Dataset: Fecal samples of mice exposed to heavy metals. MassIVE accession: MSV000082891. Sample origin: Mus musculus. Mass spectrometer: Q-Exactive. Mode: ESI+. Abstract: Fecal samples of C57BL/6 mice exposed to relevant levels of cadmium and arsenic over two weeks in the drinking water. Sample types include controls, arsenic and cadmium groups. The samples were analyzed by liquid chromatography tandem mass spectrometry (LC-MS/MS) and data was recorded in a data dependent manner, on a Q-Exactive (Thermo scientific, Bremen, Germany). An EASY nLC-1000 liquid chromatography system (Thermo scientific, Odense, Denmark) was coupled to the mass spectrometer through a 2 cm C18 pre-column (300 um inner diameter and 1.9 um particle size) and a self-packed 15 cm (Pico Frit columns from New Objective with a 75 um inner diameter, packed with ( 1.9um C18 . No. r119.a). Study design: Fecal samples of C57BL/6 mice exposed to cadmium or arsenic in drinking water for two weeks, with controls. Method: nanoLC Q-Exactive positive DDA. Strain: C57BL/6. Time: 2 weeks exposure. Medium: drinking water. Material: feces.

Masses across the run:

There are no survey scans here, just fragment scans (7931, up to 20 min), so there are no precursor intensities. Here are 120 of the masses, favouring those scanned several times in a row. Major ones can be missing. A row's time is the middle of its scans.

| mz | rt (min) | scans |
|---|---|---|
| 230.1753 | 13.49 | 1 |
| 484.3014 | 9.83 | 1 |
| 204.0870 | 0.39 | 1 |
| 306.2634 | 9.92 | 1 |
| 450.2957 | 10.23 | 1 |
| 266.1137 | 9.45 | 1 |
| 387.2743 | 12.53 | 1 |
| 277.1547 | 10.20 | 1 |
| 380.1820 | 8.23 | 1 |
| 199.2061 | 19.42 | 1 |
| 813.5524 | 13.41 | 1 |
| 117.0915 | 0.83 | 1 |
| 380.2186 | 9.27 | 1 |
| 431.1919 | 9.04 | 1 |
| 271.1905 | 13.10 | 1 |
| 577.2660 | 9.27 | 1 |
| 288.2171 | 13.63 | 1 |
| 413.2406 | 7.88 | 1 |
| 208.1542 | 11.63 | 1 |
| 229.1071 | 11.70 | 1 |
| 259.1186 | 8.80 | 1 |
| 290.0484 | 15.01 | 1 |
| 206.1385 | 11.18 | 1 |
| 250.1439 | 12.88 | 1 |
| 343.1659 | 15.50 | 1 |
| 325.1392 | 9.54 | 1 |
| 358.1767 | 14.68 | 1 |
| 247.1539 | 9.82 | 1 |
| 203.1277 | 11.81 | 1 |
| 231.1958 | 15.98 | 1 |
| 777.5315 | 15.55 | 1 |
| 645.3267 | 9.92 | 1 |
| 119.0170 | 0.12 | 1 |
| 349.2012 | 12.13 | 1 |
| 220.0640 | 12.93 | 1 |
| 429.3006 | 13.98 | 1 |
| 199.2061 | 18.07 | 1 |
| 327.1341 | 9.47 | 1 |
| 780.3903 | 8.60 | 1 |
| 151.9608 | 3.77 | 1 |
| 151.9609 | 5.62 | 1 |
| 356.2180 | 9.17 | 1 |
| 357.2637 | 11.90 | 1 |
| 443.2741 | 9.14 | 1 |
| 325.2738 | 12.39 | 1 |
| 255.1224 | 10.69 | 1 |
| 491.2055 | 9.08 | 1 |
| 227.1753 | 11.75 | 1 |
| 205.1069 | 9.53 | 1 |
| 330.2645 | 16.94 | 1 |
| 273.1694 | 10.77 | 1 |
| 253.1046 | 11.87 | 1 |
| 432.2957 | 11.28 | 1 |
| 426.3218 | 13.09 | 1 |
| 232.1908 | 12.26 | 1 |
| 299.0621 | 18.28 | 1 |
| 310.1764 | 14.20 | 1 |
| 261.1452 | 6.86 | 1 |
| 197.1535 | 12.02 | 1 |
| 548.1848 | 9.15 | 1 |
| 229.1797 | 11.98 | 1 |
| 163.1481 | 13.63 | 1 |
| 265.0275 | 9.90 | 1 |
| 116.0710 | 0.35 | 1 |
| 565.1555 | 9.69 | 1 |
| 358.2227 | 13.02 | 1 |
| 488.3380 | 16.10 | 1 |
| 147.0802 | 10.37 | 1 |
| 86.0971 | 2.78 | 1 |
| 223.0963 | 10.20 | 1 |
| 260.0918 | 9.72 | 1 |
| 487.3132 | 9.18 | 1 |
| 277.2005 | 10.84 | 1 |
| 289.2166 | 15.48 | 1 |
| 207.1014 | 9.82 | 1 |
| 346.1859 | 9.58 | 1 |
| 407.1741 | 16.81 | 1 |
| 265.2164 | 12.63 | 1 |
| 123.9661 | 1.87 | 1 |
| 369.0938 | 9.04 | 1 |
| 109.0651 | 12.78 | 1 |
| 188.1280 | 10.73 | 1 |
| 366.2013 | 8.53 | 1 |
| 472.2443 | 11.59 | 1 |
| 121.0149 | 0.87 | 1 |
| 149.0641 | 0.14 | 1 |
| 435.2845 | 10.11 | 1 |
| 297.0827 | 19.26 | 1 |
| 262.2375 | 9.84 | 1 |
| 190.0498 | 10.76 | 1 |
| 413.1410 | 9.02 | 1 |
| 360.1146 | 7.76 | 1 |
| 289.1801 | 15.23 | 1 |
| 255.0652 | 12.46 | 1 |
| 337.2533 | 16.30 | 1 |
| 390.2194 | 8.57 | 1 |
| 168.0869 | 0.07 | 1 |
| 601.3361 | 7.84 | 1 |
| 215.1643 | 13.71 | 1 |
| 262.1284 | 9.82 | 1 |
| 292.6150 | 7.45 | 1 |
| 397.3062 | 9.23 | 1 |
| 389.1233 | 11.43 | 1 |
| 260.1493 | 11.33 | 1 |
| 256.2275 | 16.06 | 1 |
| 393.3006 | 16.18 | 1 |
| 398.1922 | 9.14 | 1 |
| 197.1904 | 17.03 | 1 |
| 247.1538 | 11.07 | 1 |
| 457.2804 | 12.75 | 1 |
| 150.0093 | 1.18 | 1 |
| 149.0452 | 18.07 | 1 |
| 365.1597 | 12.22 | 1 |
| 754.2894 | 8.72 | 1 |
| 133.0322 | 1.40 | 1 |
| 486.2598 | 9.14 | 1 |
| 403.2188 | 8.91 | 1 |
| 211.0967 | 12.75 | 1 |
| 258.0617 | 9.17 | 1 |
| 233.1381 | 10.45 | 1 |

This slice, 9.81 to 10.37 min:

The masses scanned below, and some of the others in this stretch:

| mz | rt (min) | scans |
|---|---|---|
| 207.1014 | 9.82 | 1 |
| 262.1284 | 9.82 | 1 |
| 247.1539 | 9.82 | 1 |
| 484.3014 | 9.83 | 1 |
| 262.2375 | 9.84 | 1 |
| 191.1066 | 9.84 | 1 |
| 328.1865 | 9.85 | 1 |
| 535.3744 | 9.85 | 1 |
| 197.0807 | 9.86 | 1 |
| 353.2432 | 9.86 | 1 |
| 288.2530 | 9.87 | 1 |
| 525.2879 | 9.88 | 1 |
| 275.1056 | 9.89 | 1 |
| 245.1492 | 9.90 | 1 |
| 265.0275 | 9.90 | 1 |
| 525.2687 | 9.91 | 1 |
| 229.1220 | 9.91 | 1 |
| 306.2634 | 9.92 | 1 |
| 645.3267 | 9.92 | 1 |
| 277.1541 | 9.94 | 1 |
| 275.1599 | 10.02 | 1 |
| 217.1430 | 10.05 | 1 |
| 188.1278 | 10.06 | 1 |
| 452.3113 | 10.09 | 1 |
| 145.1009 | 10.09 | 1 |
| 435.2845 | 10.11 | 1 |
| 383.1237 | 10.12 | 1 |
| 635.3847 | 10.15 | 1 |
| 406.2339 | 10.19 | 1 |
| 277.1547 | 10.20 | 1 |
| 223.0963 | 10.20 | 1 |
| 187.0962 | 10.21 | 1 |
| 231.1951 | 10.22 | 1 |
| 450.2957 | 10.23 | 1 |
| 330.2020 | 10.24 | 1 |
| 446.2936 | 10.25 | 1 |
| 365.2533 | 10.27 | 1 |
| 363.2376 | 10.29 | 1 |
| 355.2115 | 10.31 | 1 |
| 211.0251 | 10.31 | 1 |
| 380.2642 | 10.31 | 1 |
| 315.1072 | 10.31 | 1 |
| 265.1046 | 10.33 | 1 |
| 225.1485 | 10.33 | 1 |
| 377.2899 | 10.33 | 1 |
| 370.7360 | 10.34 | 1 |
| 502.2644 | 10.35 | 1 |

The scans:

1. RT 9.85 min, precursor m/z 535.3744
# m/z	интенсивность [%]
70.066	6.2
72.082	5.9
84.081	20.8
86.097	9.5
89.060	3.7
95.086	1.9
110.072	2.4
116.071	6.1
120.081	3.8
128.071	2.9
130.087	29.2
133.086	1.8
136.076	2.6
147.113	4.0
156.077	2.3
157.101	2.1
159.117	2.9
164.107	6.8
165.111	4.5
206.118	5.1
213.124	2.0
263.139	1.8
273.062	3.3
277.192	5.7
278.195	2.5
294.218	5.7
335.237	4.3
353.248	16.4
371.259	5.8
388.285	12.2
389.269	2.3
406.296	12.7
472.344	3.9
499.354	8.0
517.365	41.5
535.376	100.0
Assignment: C30H51N2O6+; most likely C30H50N2O6 as [M+H]+. No structure assigned. Likely class: Steroids and steroid derivatives.
Annotated peaks:
- 70.066 C4H8N+
- 72.082 C4H10N+
- 84.081 C5H10N+
- 86.097 C5H12N+
- 95.086 C7H11+
- 116.071 C5H10NO2+
- 120.081 C8H10N+
- 128.071 C6H10NO2+
- 130.087 C6H12NO2+
- 136.076 C8H10NO+
- 147.113 C6H15N2O2+
- 157.101 C12H13+
- 159.117 C12H15+
- 164.107 C10H14NO+
- 206.118 C12H16NO2+
- 213.124 C10H17N2O3+
- 263.139 C14H19N2O3+
- 277.192 C16H25N2O2+
- 371.259 C24H35O3+ loss of C6H16N2O3
- 388.285 C24H38NO3+ loss of C6H13NO3
- 389.269 C24H37O4+ loss of C6H14N2O2
- 406.296 C24H40NO4+ loss of C6H11NO2
- 472.344 C29H46NO4+ loss of CH5NO2
- 499.354 C30H47N2O4+ loss of 2 H2O
- 517.365 C30H49N2O5+ loss of H2O
- 535.376 precursor

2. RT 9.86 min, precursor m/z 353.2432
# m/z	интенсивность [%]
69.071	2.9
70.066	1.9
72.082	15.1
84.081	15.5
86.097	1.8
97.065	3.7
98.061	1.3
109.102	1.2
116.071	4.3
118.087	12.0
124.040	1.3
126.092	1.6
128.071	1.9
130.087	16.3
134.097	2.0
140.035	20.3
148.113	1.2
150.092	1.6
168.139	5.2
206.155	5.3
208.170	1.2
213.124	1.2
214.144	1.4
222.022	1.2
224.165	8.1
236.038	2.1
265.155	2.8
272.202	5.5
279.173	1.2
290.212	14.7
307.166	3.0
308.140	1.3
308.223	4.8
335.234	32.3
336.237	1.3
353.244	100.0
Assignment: The ion is C19H33N2O4+. Likely class: Carboxylic acids and derivatives.
Annotated peaks:
- 69.071 C5H9+
- 70.066 C4H8N+
- 72.082 C4H10N+
- 84.081 C5H10N+
- 86.097 C5H12N+
- 97.065 C6H9O+
- 116.071 C5H10NO2+
- 118.087 C5H12NO2+
- 124.040 C6H6NO2+
- 126.092 C7H12NO+
- 128.071 C6H10NO2+
- 130.087 C6H12NO2+
- 134.097 C9H12N+
- 140.035 C6H6NO3+
- 150.092 C9H12NO+
- 168.139 C10H18NO+ loss of C9H15NO3
- 206.155 C13H20NO+ loss of C6H13NO3
- 214.144 C11H20NO3+ loss of C8H13NO
- 224.165 C13H22NO2+ loss of C6H11NO2
- 265.155 C14H21N2O3+ loss of C5H12O
- 272.202 C18H26NO+
- 290.212 C18H28NO2+ loss of CH5NO2
- 308.223 C18H30NO3+ loss of CH3NO
- 335.234 C19H31N2O3+ loss of H2O
- 353.244 precursor
Ranked candidates for C19H32N2O4 [M+H]+:
- CC(C)CC(=NCCCCC(N)C(=O)O)C1=C(O)CC(C)(C)CC1=O 12%
- something else 88%

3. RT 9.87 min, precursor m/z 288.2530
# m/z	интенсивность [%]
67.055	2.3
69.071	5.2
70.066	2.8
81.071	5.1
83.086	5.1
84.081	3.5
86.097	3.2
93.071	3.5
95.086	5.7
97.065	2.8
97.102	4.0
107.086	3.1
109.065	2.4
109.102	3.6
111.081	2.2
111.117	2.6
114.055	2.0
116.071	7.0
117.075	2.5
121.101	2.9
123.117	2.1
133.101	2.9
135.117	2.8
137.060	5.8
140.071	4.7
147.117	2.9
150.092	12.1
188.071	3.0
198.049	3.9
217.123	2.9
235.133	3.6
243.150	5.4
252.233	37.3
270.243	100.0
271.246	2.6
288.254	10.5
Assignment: Best ion formula, uncertain: C16H34NO3+.
Annotated peaks:
- 69.071 C5H9+
- 81.071 C6H9+
- 83.086 C6H11+
- 95.086 C7H11+
- 97.102 C7H13+ loss of C9H21NO3
- 116.071 C5H10NO2+ loss of C11H24O
- 252.233 C16H30NO+ loss of 2 H2O
- 270.243 C16H32NO2+ loss of H2O
- 288.254 precursor

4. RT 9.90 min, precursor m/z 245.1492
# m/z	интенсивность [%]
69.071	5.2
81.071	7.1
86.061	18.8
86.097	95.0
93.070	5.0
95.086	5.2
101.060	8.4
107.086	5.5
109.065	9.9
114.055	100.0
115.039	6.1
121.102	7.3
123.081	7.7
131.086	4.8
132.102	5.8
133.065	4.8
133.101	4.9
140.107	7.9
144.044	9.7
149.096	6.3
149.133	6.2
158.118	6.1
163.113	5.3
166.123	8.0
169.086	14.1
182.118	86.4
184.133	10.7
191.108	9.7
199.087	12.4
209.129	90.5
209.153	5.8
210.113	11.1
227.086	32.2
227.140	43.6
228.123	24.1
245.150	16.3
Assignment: C11H21N2O4+; most likely C11H20N2O4 as [M+H]+. No structure assigned. Likely class: Carboxylic acids and derivatives.
Annotated peaks:
- 69.071 C5H9+ loss of C6H12N2O4
- 81.071 C6H9+ loss of C5H12N2O4
- 86.061 C4H8NO+ loss of C7H13NO3
- 86.097 C5H12N+ loss of C6H9NO4
- 93.070 C7H9+ loss of C4H12N2O4
- 95.086 C7H11+ loss of C4H10N2O4
- 101.060 C5H9O2+ loss of C6H12N2O2
- 107.086 C8H11+ loss of C3H10N2O4
- 109.065 C7H9O+ loss of C4H12N2O3
- 114.055 C5H8NO2+ loss of C6H13NO2
- 115.039 C5H7O3+ loss of C6H14N2O
- 121.102 C9H13+ loss of C2H8N2O4
- 123.081 C8H11O+ loss of C3H10N2O3
- 131.086 C10H11+
- 132.102 C6H14NO2+ loss of C5H7NO2
- 133.065 C9H9O+
- 133.101 C10H13+
- 140.107 C8H14NO+ loss of C3H7NO3
- 149.096 C10H13O+
- 158.118 C8H16NO2+ loss of C3H5NO2
- 166.123 C10H16NO+ loss of CH5NO3
- 169.086 C9H13O3+ loss of C2H8N2O
- 182.118 C10H16NO2+ loss of CH5NO2
- 184.133 C10H18NO2+ loss of CH3NO2
- 209.129 C11H17N2O2+ loss of 2 H2O
- 210.113 C11H16NO3+ loss of H2O + NH3
- 227.140 C11H19N2O3+ loss of H2O
- 228.123 C11H18NO4+ loss of NH3
- 245.150 precursor

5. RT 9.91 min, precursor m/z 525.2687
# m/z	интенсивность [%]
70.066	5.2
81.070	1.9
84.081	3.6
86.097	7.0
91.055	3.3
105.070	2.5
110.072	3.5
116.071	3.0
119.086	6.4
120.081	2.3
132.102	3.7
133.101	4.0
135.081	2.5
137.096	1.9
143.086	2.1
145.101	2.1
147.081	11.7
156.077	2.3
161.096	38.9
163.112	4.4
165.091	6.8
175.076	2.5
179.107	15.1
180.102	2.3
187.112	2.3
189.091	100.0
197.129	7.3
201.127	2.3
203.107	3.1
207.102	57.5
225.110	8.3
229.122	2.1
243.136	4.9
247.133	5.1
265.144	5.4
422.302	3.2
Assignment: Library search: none. No confident formula. Fragments with one fitting formula: 119.086 C9H11+, 86.097 C5H12N+, 70.066 C4H8N+.

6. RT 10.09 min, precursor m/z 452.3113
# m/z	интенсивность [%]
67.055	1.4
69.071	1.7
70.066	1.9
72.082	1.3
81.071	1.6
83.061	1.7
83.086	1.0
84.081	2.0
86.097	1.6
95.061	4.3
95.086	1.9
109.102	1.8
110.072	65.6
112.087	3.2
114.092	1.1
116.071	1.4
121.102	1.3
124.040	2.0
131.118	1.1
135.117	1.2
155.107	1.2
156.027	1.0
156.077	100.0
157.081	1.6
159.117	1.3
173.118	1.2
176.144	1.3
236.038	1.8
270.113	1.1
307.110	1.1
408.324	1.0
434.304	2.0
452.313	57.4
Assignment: Best ion formula, uncertain: C24H42N3O5+. A better scan would help confirm this.
Annotated peaks:
- 95.061 C5H7N2+
- 110.072 C5H8N3+
- 156.077 C6H10N3O2+
- 452.313 precursor

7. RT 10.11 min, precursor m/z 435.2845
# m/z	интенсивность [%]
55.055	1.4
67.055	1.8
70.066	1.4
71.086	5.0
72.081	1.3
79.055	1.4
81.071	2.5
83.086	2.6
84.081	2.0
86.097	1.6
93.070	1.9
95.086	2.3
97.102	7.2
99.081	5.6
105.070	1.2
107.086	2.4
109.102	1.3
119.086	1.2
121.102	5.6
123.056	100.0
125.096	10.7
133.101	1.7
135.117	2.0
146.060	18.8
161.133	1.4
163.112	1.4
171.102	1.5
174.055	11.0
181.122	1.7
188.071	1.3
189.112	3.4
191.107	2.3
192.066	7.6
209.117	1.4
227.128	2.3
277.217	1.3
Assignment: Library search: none. Ranked ion formulas (unconfirmed): C24H39N2O5+ 0.28. Fragments with one fitting formula: 121.102 C9H13+, 97.102 C7H13+.

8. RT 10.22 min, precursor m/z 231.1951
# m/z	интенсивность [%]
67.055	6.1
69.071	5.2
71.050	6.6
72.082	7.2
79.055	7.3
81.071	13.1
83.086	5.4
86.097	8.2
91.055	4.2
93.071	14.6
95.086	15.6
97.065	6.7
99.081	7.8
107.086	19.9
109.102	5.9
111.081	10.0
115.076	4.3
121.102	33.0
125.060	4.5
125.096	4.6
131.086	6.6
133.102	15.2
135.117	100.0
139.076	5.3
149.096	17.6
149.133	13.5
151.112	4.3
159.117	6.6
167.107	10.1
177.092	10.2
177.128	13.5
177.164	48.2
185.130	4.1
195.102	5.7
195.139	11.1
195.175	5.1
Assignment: C13H27O3+; most likely C13H26O3 as [M+H]+. No structure assigned.
Annotated peaks:
- 67.055 C5H7+
- 69.071 C5H9+ loss of C8H18O3
- 71.050 C4H7O+ loss of C9H20O2
- 79.055 C6H7+
- 81.071 C6H9+
- 83.086 C6H11+ loss of C7H16O3
- 91.055 C7H7+
- 93.071 C7H9+
- 95.086 C7H11+
- 97.065 C6H9O+
- 99.081 C6H11O+ loss of C7H16O2
- 107.086 C8H11+
- 109.102 C8H13+
- 111.081 C7H11O+
- 115.076 C6H11O2+ loss of C7H16O
- 121.102 C9H13+
- 125.096 C8H13O+
- 133.102 C10H13+
- 135.117 C10H15+
- 149.133 C11H17+
- 151.112 C10H15O+
- 177.164 C13H21+ loss of 3 H2O
- 195.175 C13H23O+ loss of 2 H2O

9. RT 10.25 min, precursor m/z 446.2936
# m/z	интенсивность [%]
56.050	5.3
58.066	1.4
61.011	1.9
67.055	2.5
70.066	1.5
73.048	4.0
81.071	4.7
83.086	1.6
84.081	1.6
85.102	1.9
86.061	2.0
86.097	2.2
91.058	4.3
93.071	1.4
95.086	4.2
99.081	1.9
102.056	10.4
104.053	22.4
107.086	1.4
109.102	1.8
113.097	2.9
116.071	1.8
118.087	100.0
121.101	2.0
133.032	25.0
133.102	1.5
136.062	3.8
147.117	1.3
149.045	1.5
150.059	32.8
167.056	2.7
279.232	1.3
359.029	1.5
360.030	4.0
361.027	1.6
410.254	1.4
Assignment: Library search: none. Ranked ion formulas (unconfirmed): C23H44NO5S+ 0.79. Top candidate: [M+H]+ of C23H43NO5S. If C23H44NO5S+: peaks explained: 150.059 C5H12NO2S+, 133.032 C5H9O2S+, 118.087 C5H12NO2+, 104.053 C4H10NS+, 102.056 C4H8NO2+, 95.086 C7H11+, 91.058 C4H11S+, 81.071 C6H9+, 56.050 C3H6N+.

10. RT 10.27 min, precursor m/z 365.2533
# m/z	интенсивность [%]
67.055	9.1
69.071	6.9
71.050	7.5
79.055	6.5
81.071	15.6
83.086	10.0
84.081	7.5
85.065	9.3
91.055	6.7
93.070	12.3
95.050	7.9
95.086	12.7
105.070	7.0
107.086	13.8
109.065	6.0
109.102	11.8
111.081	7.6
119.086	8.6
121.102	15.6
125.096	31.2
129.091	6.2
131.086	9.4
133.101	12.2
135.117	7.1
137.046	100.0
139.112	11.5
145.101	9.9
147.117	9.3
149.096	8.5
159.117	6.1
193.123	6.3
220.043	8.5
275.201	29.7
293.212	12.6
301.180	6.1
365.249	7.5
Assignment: C18H37O7+; most likely C18H36O7 as [M+H]+. No structure assigned.
Annotated peaks:
- 67.055 C5H7+
- 69.071 C5H9+
- 71.050 C4H7O+
- 79.055 C6H7+
- 81.071 C6H9+
- 83.086 C6H11+
- 85.065 C5H9O+
- 91.055 C7H7+
- 93.070 C7H9+
- 95.050 C6H7O+
- 95.086 C7H11+
- 105.070 C8H9+
- 107.086 C8H11+
- 109.065 C7H9O+
- 109.102 C8H13+
- 111.081 C7H11O+
- 119.086 C9H11+
- 121.102 C9H13+
- 125.096 C8H13O+
- 129.091 C7H13O2+
- 131.086 C10H11+
- 133.101 C10H13+
- 135.117 C10H15+
- 137.046 C4H9O5+
- 139.112 C9H15O+
- 145.101 C11H13+
- 147.117 C11H15+
- 149.096 C10H13O+
- 159.117 C12H15+
- 193.123 C12H17O2+
- 275.201 C18H27O2+
- 293.212 C18H29O3+
Ranked candidates for C18H36O7 [M+H]+:
- 9,10,12,13,18-pentahydroxyoctadecanoic acid, O=C(O)CCCCCCCC(O)C(O)CC(O)C(O)CCCCCO 13%
- something else 87%

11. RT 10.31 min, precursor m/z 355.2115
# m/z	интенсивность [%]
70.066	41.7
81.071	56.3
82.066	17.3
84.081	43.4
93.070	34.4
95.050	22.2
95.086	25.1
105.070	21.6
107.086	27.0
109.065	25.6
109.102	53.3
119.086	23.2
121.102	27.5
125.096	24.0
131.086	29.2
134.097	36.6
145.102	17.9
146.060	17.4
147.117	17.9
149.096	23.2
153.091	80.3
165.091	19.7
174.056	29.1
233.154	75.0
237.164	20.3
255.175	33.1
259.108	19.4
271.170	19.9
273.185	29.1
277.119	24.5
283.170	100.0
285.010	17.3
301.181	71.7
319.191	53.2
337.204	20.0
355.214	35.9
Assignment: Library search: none. No confident formula. Mass differences fit 2 H2O to 319.191, 3 H2O to 301.181. Fragments with one fitting formula: 147.117 C11H15+, 145.102 C11H13+, 134.097 C9H12N+, 131.086 C10H11+, 121.102 C9H13+, 119.086 C9H11+, 109.102 C8H13+, 107.086 C8H11+, 105.070 C8H9+, 95.086 C7H11+, 95.050 C6H7O+, 93.070 C7H9+, 84.081 C5H10N+, 82.066 C5H8N+, 81.071 C6H9+, 70.066 C4H8N+. Often a marker: 84.081 (lysine or pipecolate immonium), 70.066 (proline immonium); isomers are possible.

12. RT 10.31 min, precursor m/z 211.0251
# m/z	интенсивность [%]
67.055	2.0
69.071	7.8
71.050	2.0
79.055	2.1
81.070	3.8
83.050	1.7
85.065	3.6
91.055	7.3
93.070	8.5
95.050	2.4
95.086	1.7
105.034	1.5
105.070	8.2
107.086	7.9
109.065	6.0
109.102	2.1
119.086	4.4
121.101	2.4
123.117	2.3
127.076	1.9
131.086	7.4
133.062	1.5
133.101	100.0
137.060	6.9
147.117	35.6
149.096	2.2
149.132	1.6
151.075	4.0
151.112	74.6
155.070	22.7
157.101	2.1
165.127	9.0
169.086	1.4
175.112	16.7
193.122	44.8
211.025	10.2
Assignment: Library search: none. No confident formula.

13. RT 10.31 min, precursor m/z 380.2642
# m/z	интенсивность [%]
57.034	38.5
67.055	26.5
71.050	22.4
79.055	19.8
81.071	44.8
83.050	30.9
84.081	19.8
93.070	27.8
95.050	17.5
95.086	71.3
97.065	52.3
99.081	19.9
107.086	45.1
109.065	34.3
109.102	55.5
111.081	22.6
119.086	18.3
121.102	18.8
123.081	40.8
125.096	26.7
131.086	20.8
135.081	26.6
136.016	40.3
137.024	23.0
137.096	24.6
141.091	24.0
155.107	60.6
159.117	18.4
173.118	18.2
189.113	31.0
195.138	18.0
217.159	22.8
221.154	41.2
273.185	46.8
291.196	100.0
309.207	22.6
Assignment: C18H38NO7+; most likely C18H34O7 as [M+NH4]+. No structure assigned.
Annotated peaks:
- 57.034 C3H5O+
- 67.055 C5H7+
- 71.050 C4H7O+
- 79.055 C6H7+
- 81.071 C6H9+
- 83.050 C5H7O+
- 93.070 C7H9+
- 95.050 C6H7O+
- 95.086 C7H11+
- 97.065 C6H9O+
- 99.081 C6H11O+
- 107.086 C8H11+
- 109.065 C7H9O+
- 109.102 C8H13+
- 111.081 C7H11O+
- 119.086 C9H11+
- 121.102 C9H13+
- 123.081 C8H11O+
- 125.096 C8H13O+
- 131.086 C10H11+
- 135.081 C9H11O+
- 136.016 C7H4O3+•
- 137.024 C7H5O3+
- 137.096 C9H13O+
- 141.091 C8H13O2+
- 155.107 C9H15O2+
- 159.117 C12H15+
- 173.118 C9H17O3+
- 189.113 C9H17O4+ loss of C9H21NO3
- 195.138 C12H19O2+
- 217.159 C15H21O+
- 291.196 C18H27O3+
- 309.207 C18H29O4+

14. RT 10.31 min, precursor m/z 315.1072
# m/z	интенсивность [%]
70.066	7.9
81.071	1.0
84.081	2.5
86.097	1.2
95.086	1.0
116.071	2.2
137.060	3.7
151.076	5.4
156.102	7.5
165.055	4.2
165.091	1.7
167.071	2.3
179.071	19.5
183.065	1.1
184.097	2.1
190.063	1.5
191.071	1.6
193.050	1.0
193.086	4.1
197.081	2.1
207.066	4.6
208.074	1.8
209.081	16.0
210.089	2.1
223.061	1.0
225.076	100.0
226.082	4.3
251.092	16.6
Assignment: Best ion formula, uncertain: C14H19O8+.
Annotated peaks:
- 151.076 C9H11O2+ loss of C5H8O6
- 165.055 C9H9O3+ loss of C5H10O5
- 179.071 C10H11O3+ loss of C4H8O5
- 193.086 C11H13O3+ loss of C3H6O5
- 207.066 C11H11O4+ loss of C3H8O4
- 209.081 C11H13O4+ loss of C3H6O4
- 225.076 C11H13O5+ loss of C3H6O3
- 251.092 C13H15O5+ loss of CH2O2 + H2O

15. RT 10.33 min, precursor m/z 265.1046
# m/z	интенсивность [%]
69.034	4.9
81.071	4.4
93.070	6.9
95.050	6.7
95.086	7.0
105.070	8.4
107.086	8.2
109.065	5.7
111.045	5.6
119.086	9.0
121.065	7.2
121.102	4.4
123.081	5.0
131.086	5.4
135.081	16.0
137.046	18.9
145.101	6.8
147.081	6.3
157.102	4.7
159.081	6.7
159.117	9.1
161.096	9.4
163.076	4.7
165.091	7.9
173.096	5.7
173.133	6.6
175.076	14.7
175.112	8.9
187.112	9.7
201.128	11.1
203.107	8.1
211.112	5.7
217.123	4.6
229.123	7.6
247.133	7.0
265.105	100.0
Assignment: C12H18NaO5+; most likely C12H18O5 as [M+Na]+. No structure assigned. Another ion of the same compound would help confirm this.
Annotated peaks:
- 69.034 C4H5O+ loss of C8H13NaO4
- 81.071 C6H9+ loss of C6H9NaO5
- 93.070 C7H9+ loss of C5H9NaO5
- 95.050 C6H7O+ loss of C6H11NaO4
- 95.086 C7H11+ loss of C5H7NaO5
- 105.070 C8H9+ loss of C4H9NaO5
- 107.086 C8H11+ loss of C4H7NaO5
- 109.065 C7H9O+ loss of C5H9NaO4
- 111.045 C6H7O2+ loss of C6H11NaO3
- 119.086 C9H11+ loss of C3H7NaO5
- 121.065 C8H9O+ loss of C4H9NaO4
- 121.102 C9H13+ loss of C3H5NaO5
- 123.081 C8H11O+ loss of C4H7NaO4
- 131.086 C10H11+
- 135.081 C9H11O+ loss of C3H7NaO4
- 145.101 C11H13+
- 147.081 C10H11O+
- 159.081 C11H11O+
- 161.096 C11H13O+
- 163.076 C10H11O2+
- 165.091 C10H13O2+ loss of C2H5NaO3
- 173.096 C12H13O+
- 175.076 C11H11O2+
- 265.105 precursor

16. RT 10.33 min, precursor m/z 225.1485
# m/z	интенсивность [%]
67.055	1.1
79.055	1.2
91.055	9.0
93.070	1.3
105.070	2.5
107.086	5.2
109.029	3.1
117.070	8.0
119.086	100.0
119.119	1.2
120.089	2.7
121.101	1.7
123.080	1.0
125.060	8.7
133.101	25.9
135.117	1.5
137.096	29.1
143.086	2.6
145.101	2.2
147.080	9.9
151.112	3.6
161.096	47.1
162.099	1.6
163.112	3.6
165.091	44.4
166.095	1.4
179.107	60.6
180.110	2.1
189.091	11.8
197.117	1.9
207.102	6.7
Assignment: C13H21O3+; most likely C13H20O3 as [M+H]+. No structure assigned.
Annotated peaks:
- 91.055 C7H7+ loss of C6H14O3
- 107.086 C8H11+ loss of C5H10O3
- 117.070 C9H9+
- 119.086 C9H11+ loss of C4H10O3
- 125.060 C7H9O2+ loss of C6H12O
- 133.101 C10H13+ loss of C3H8O3
- 137.096 C9H13O+ loss of C4H8O2
- 147.080 C10H11O+
- 161.096 C11H13O+
- 165.091 C10H13O2+ loss of C3H8O
- 179.107 C11H15O2+ loss of C2H6O

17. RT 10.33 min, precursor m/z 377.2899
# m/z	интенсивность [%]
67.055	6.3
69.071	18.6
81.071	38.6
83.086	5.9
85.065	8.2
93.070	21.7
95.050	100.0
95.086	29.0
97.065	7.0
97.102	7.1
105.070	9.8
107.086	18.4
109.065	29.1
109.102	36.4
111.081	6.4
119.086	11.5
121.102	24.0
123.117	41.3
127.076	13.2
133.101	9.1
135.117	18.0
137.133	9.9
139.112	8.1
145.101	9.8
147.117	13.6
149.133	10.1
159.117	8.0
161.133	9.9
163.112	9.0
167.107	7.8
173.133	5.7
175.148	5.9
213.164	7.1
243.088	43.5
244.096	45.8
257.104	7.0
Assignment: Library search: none. No confident formula. Fragments with one fitting formula: 173.133 C13H17+, 161.133 C12H17+, 159.117 C12H15+, 149.133 C11H17+, 147.117 C11H15+, 145.101 C11H13+, 137.133 C10H17+, 135.117 C10H15+, 133.101 C10H13+, 123.117 C9H15+, 121.102 C9H13+, 119.086 C9H11+, 109.102 C8H13+, 107.086 C8H11+, 105.070 C8H9+, 97.102 C7H13+, 97.065 C6H9O+, 95.086 C7H11+, 95.050 C6H7O+, 93.070 C7H9+, 85.065 C5H9O+, 83.086 C6H11+, 81.071 C6H9+, 69.071 C5H9+, 67.055 C5H7+.

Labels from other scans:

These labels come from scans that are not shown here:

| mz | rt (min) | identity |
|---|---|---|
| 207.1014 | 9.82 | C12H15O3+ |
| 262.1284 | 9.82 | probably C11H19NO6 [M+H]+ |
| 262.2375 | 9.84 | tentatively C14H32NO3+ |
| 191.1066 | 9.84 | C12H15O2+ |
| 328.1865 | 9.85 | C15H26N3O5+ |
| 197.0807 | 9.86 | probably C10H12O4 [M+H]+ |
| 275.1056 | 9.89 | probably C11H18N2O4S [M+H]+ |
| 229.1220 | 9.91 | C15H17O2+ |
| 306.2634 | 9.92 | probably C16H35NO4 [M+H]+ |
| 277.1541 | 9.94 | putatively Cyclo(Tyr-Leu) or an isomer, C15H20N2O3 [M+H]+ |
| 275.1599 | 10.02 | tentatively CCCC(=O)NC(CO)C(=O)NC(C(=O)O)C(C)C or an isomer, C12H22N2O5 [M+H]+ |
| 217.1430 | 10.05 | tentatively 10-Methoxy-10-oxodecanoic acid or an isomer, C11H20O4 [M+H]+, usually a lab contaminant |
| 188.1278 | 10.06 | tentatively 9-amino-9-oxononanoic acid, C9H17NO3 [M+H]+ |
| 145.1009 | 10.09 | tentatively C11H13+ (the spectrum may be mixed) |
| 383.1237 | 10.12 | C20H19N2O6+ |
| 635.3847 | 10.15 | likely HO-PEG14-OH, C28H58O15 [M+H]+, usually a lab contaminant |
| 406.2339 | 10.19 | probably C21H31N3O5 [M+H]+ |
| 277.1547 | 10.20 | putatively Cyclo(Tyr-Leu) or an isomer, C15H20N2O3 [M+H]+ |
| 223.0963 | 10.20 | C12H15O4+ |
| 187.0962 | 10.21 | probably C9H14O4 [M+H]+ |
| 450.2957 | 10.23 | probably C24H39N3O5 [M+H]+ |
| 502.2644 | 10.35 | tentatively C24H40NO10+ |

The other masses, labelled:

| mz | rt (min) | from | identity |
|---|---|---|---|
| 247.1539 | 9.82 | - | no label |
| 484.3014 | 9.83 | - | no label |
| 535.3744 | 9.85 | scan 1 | probably C30H50N2O6 [M+H]+ |
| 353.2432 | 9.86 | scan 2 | C19H33N2O4+ |
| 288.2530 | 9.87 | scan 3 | tentatively C16H34NO3+ |
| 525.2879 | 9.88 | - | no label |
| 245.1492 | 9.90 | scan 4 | probably C11H20N2O4 [M+H]+ |
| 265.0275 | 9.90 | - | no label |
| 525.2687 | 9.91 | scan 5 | no label |
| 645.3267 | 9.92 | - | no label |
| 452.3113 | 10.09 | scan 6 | tentatively C24H42N3O5+ |
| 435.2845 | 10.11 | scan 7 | no label |
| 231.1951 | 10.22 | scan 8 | probably C13H26O3 [M+H]+ |
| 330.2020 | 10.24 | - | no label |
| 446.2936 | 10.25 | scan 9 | no label |
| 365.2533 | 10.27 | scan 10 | probably C18H36O7 [M+H]+ |
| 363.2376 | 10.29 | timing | probably [M+H]+ of the molecule that gives 380.2642 (C18H34O7) |
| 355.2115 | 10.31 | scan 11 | no label |
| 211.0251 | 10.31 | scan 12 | no label |
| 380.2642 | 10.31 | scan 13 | probably C18H34O7 [M+NH4]+ |
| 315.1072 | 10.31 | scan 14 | tentatively C14H19O8+ |
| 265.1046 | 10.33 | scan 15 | probably C12H18O5 [M+Na]+ |
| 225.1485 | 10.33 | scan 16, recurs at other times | probably C13H20O3 [M+H]+ (perhaps background, or a peak's tail) |
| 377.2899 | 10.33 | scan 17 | no label |
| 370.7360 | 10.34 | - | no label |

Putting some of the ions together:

- At 10.31 min, 2 masses probably come from one molecule, C18H34O7: 380.2642 [M+NH4]+ and 363.2376 [M+H]+.